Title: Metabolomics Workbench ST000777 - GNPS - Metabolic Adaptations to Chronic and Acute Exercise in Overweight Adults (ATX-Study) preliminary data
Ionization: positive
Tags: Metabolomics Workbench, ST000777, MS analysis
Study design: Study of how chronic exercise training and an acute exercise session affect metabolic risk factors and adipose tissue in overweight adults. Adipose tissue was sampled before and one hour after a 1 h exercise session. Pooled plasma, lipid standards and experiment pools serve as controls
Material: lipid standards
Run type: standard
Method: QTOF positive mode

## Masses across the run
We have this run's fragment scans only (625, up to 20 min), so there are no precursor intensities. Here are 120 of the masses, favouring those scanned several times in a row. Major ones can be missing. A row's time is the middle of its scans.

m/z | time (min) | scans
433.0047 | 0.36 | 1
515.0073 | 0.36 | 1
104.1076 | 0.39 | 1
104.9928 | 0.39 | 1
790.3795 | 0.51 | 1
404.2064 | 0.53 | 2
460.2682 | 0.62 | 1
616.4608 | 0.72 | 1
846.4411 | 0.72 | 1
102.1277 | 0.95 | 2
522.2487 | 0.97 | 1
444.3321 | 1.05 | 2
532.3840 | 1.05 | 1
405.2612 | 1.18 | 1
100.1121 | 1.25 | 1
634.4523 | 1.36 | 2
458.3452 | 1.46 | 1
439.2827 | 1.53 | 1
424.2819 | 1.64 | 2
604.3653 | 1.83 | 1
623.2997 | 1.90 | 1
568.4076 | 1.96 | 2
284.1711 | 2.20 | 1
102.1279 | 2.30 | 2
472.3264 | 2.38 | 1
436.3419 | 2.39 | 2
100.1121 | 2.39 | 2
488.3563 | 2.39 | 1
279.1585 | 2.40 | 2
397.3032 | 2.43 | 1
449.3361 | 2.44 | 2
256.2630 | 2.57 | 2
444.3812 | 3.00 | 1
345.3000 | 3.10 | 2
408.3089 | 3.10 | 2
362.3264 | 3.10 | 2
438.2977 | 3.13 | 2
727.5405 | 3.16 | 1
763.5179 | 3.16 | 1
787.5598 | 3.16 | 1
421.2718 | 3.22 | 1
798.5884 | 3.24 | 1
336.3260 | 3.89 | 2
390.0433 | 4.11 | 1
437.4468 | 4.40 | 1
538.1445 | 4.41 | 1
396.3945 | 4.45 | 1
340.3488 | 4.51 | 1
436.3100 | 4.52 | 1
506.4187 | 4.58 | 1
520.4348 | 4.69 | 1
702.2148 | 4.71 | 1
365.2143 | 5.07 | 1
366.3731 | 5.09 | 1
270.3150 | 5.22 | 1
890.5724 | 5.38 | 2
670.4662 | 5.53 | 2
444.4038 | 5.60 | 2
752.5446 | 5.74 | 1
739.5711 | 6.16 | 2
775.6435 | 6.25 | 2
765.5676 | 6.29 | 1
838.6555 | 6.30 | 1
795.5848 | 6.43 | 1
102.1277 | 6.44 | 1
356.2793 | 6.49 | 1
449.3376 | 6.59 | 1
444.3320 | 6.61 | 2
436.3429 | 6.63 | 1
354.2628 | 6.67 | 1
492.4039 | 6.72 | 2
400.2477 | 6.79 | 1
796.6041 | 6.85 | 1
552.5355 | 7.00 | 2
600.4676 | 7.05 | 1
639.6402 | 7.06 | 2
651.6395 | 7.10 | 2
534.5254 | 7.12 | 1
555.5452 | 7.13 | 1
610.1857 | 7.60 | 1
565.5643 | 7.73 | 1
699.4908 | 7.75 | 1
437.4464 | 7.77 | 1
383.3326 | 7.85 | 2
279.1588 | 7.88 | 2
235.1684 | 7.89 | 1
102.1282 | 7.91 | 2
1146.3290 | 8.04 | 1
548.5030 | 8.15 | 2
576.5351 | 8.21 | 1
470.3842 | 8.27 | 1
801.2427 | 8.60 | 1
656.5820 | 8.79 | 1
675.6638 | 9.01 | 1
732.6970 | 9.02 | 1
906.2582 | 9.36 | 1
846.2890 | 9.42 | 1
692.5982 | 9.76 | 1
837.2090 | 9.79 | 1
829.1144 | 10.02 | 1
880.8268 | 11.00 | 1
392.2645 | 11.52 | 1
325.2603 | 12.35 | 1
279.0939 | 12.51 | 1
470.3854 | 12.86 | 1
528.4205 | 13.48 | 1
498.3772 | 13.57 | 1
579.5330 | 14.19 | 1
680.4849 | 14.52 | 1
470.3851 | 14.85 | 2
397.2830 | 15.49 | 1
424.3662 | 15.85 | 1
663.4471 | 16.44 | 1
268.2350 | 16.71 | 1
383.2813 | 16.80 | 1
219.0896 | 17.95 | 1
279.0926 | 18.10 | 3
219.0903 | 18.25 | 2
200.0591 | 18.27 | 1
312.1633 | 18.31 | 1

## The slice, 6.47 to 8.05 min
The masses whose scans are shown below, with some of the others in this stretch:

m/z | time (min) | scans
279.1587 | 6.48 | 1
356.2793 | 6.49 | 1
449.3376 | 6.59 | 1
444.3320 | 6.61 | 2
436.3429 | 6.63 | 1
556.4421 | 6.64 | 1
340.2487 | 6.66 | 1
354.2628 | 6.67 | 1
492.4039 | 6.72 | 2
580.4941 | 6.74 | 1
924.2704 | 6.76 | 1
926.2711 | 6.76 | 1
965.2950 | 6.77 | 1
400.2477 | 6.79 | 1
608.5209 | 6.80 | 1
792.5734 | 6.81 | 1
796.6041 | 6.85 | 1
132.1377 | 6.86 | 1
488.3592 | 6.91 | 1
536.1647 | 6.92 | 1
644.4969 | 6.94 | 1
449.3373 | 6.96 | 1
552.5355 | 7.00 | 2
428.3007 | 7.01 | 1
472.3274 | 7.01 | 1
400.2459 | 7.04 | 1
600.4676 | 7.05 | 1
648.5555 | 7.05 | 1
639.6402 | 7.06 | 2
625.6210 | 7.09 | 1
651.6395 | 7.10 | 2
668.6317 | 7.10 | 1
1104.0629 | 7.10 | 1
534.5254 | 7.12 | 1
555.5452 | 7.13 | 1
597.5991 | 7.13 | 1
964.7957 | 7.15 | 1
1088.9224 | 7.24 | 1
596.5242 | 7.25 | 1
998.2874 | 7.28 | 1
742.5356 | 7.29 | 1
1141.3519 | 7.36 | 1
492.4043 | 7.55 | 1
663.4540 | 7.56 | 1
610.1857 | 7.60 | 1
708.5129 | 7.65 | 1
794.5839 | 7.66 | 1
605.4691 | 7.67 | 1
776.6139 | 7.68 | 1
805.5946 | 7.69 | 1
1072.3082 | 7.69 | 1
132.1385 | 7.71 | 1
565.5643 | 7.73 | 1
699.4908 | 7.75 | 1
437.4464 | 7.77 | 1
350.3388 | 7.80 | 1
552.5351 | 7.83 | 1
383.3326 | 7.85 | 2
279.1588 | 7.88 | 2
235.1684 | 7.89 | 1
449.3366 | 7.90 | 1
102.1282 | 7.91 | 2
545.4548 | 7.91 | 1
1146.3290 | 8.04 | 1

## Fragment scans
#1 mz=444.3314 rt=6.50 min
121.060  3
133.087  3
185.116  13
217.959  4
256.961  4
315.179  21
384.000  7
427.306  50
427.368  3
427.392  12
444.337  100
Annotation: Losses from the precursor: NH3 to 427.306. Tentative formulas, best first: C24H46NO6+, score 0.87. The first would be C24H42O6 as [M+NH4]+. Assuming C24H46NO6+: fragments: 427.306 C24H43O6+, 315.179 C16H27O6+, 185.116 C10H17O3+. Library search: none.

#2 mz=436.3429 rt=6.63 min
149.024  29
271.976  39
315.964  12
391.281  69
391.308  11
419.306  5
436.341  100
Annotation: Tentative composition C26H46NO4+. A better scan would help confirm this.

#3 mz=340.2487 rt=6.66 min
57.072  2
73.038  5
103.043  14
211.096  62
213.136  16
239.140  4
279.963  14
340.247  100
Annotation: Tentative formulas, best first: C19H34NO4+, score 0.17. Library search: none.

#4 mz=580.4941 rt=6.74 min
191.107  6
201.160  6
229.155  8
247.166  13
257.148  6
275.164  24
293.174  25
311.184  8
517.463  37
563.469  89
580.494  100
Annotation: Ion C35H66NO5+, likely [M+NH4]+ of C35H62O5; structure open. Estimated probability 0.89.
Fragment ions: 191.107 = C12H15O2+ | 275.164 = C17H23O3+ | 293.174 = C17H25O4+ | 311.184 = C17H27O5+ | 517.463 = C34H61O3+ loss of CH5NO2 | 563.469 = C35H63O5+ loss of NH3 | 580.494 = C35H66NO5+ precursor

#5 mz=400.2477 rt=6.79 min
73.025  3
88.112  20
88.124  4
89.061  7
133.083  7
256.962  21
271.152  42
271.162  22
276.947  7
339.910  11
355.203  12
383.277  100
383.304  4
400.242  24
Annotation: By mass alone: 89.061 C4H9O2+, 88.112 C5H14N+. Formula: undetermined. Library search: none.

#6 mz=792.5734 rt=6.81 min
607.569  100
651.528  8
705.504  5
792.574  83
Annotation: Ion formula C42H83NO10P+; adduct and structure open. Estimated probability 1.00. Likely class: Glycerophospholipids.
Fragment ions: 607.569 = C39H75O4+ loss of C3H8NO6P | 705.504 = C38H74O9P+ loss of C4H9NO | 792.574 = C42H83NO10P+ precursor

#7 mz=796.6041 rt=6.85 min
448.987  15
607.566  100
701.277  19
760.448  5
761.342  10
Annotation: phosphatidylglycerol (or its isomer BMP); PG 36:0; C42H83O10P; [M+NH4]+.
Fragment ions: 607.566 = C39H75O4+

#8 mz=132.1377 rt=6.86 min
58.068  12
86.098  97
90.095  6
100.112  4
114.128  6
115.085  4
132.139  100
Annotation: Ion formula C7H18NO+; adduct and structure open. Possibly formed in the source. Estimated probability 1.00.
Fragment ions: 86.098 = C5H12N+ loss of C2H6O | 114.128 = C7H16N+ loss of H2O | 132.139 = C7H18NO+ precursor

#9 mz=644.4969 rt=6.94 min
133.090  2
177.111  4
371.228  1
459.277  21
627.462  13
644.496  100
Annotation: Tentative formulas, best first: C36H71NO6P+, score 0.24; C38H66N3O5+, score 0.09. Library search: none.

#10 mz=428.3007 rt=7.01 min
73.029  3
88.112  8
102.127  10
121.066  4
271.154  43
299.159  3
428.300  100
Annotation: Tentative formulas, best first: C23H42NO6+, score 0.64. Assuming C23H42NO6+: fragments: 271.154 C14H23O5+, 121.066 C8H9O+, 102.127 C6H16N+, 88.112 C5H14N+, 73.029 C3H5O2+. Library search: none.

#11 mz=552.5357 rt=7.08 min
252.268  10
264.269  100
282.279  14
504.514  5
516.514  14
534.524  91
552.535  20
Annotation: Level 3: Cer 18:1;O2/17:0 | C35H69NO3 | [M+H]+.
Fragment ions: 252.268 = C17H34N+ | 264.269 = C18H34N+ | 282.279 = C18H36NO+ | 504.514 = C34H66NO+ loss of CH4O2 | 516.514 = C35H66NO+ loss of 2 H2O | 534.524 = C35H68NO2+ loss of H2O | 552.535 = C35H70NO3+ precursor

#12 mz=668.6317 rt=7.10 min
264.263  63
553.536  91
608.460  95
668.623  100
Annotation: Tentative composition C45H82NO2+.

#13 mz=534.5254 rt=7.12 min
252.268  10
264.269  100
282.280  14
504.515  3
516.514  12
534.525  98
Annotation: Ion formula C35H68NO2+; adduct and structure open. Estimated probability 1.00.
Fragment ions: 252.268 = C17H34N+ | 264.269 = C18H34N+ | 282.280 = C18H36NO+ | 516.514 = C35H66NO+ loss of H2O | 534.525 = C35H68NO2+ precursor

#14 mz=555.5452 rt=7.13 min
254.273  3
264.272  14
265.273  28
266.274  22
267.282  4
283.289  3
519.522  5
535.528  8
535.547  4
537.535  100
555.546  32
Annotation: Losses from the precursor: H2O to 537.535. Tentative formulas, best first: C34H71N2O3+, score 0.86. The first would be C34H70N2O3 as [M+H]+. Assuming C34H71N2O3+: assigned product ions: 537.535 C34H69N2O2+, 519.522 C34H67N2O+. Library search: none.

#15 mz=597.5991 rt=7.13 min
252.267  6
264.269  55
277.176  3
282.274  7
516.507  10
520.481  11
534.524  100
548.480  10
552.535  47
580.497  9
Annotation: Likely inorganic or metal-containing ion. Estimated probability 0.80.

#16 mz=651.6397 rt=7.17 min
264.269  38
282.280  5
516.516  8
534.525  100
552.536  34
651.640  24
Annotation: [M+NH4]+ of Cer 41:2;O2, C41H79NO3. Estimated probability 0.91.
Fragment ions: 264.269 = C18H34N+ | 282.280 = C18H36NO+ | 534.525 = C35H68NO2+ loss of C6H15NO | 552.536 = C35H70NO3+ loss of C6H13N | 651.640 = C41H83N2O3+ precursor

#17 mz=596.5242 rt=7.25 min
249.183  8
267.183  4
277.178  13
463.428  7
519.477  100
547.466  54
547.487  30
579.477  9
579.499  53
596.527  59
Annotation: Tentative composition C36H70NO5+. Estimated probability 0.62.
Fragment ions: 249.183 = C16H25O2+ | 277.178 = C17H25O3+ | 463.428 = C34H55+ | 519.477 = C34H63O3+ loss of C2H7NO2 | 579.499 = C36H67O5+ loss of NH3 | 596.527 = C36H70NO5+ precursor

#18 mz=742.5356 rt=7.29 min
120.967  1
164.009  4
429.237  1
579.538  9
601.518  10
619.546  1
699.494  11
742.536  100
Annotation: A weak lead: PE 34:0, C39H78NO8P, [M+Na]+. Estimated probability 0.56.
Fragment ions: 164.009 = C2H8NNaO4P+ | 429.237 = C20H39NaO6P+ | 579.538 = C37H71O4+ loss of C2H7NNaO4P | 601.518 = C37H70NaO4+ loss of C2H8NO4P | 619.546 = C36H76O5P+ loss of C3H2NNaO3 | 699.494 = C37H73NaO8P+ loss of C2H5N | 742.536 = C39H78NNaO8P+ precursor

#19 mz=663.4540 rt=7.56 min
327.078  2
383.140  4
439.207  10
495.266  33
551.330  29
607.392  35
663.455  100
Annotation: [M+H]+ of Tris(2,4-di-tert-butylphenyl)phosphate (C42H63O4P); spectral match. CC(C)(C)c1ccc(OP(=O)(Oc2ccc(C(C)(C)C)cc2C(C)(C)C)Oc2ccc(C(C)(C)C)cc2C(C)(C)C)c(C(C)(C)C)c1.
Fragment ions: 383.140 = C22H24O4P+ | 439.207 = C26H32O4P+ | 495.266 = C30H40O4P+ loss of C12H24 | 551.330 = C34H48O4P+ loss of C8H16 | 607.392 = C38H56O4P+ loss of C4H8 | 663.455 = C42H64O4P+ precursor

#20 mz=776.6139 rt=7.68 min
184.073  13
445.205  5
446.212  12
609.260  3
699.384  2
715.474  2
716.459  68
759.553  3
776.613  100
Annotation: Tentative composition C43H87NO8P+. A better scan would help confirm this.

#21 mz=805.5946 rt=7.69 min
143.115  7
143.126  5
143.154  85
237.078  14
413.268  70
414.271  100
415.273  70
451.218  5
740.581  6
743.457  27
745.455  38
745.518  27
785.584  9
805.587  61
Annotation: Tentative composition C47H83NO7P+. The selected precursor is its M+1 isotope peak. Estimated probability 0.83.

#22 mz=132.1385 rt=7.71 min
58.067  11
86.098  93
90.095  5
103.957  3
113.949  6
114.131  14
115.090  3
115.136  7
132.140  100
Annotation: Tentative composition C7H18NO+. A better scan would help confirm this.

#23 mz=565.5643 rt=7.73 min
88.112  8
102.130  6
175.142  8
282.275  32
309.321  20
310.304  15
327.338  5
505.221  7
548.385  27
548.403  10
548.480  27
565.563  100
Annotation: Ion formula C36H73N2O2+; adduct and structure open. A better scan would help confirm this.

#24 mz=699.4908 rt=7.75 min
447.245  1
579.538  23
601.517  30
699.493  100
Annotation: Ion C37H73NaO8P+, likely [M+Na]+ of C37H73O8P; structure open. A better scan would help confirm this. Estimated probability 0.84.
Fragment ions: 447.245 = C20H41NaO7P+ | 601.517 = C37H70NaO4+ loss of H3PO4 | 699.493 = C37H73NaO8P+ precursor

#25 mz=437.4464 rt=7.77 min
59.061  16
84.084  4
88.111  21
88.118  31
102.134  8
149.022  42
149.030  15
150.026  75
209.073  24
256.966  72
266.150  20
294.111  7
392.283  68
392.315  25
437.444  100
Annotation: By mass alone: 88.111 C5H14N+, 59.061 C2H7N2+. Formula: undetermined. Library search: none.

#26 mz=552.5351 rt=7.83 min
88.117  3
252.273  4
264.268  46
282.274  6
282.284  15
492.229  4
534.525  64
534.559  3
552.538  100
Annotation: Ion C35H70NO3+, likely [M+H]+ of C35H69NO3; structure open. Estimated probability 0.95.
Fragment ions: 264.268 = C18H34N+ | 534.525 = C35H68NO2+ loss of H2O | 552.538 = C35H70NO3+ precursor

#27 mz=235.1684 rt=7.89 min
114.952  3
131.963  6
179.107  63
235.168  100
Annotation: Ion C15H23O2+, likely [M+H]+ of C15H22O2; structure open. Estimated probability 0.87.
Fragment ions: 179.107 = C11H15O2+ loss of C4H8 | 235.168 = C15H23O2+ precursor

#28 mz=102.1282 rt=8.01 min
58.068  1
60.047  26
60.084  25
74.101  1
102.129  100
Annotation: Tentative composition C6H16N+.

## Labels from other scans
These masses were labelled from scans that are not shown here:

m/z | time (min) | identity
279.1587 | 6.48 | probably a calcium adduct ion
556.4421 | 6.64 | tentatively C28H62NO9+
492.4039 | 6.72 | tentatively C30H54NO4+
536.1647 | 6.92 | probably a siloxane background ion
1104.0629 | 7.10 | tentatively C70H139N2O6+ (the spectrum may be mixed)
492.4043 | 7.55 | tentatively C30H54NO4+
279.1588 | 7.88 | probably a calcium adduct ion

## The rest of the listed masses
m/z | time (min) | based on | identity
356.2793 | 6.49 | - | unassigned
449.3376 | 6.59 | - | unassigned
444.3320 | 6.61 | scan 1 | unassigned
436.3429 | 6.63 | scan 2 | tentatively C26H46NO4+
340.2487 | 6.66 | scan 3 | unassigned
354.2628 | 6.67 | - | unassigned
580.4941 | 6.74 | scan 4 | probably C35H62O5 [M+NH4]+
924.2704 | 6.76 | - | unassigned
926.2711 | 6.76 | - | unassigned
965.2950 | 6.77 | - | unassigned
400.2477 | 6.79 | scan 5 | unassigned
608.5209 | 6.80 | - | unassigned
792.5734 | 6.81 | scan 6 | C42H83NO10P+
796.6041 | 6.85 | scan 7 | PG 36:0 or its isomer BMP, C42H83O10P [M+NH4]+
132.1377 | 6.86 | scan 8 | C7H18NO+
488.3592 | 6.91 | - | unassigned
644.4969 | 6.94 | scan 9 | unassigned
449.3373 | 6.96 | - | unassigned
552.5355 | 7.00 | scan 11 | Cer 18:1;O2/17:0, C35H69NO3 [M+H]+
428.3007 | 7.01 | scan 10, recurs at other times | unassigned (perhaps background, or a peak's tail)
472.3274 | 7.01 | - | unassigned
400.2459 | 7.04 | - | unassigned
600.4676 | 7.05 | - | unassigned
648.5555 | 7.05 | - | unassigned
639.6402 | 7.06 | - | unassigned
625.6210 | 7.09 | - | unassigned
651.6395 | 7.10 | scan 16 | Cer 41:2;O2, C41H79NO3 [M+NH4]+
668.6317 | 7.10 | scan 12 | tentatively C45H82NO2+
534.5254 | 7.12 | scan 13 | C35H68NO2+
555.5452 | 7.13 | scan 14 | unassigned
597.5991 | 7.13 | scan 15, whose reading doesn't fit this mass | unassigned
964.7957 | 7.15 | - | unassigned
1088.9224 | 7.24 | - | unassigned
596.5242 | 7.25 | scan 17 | tentatively C36H70NO5+
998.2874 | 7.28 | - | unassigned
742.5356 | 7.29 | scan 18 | tentatively PE 34:0, C39H78NO8P [M+Na]+
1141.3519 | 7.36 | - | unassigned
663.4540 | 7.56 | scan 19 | putatively Tris(2,4-di-tert-butylphenyl)phosphate, C42H63O4P [M+H]+, usually a lab contaminant
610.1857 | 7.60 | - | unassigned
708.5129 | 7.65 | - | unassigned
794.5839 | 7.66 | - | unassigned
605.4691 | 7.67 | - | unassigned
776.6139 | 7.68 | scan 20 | tentatively C43H87NO8P+
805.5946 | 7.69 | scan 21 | perhaps an isotope peak of C47H83NO7P+
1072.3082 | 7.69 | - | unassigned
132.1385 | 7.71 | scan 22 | tentatively C7H18NO+
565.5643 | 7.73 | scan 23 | probably C36H73N2O2+
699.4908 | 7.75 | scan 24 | probably C37H73O8P [M+Na]+
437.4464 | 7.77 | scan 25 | unassigned
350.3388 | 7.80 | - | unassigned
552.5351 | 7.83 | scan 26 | probably C35H69NO3 [M+H]+
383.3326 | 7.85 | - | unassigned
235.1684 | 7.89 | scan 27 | probably C15H22O2 [M+H]+
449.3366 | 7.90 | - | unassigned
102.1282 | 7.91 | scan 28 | tentatively C6H16N+
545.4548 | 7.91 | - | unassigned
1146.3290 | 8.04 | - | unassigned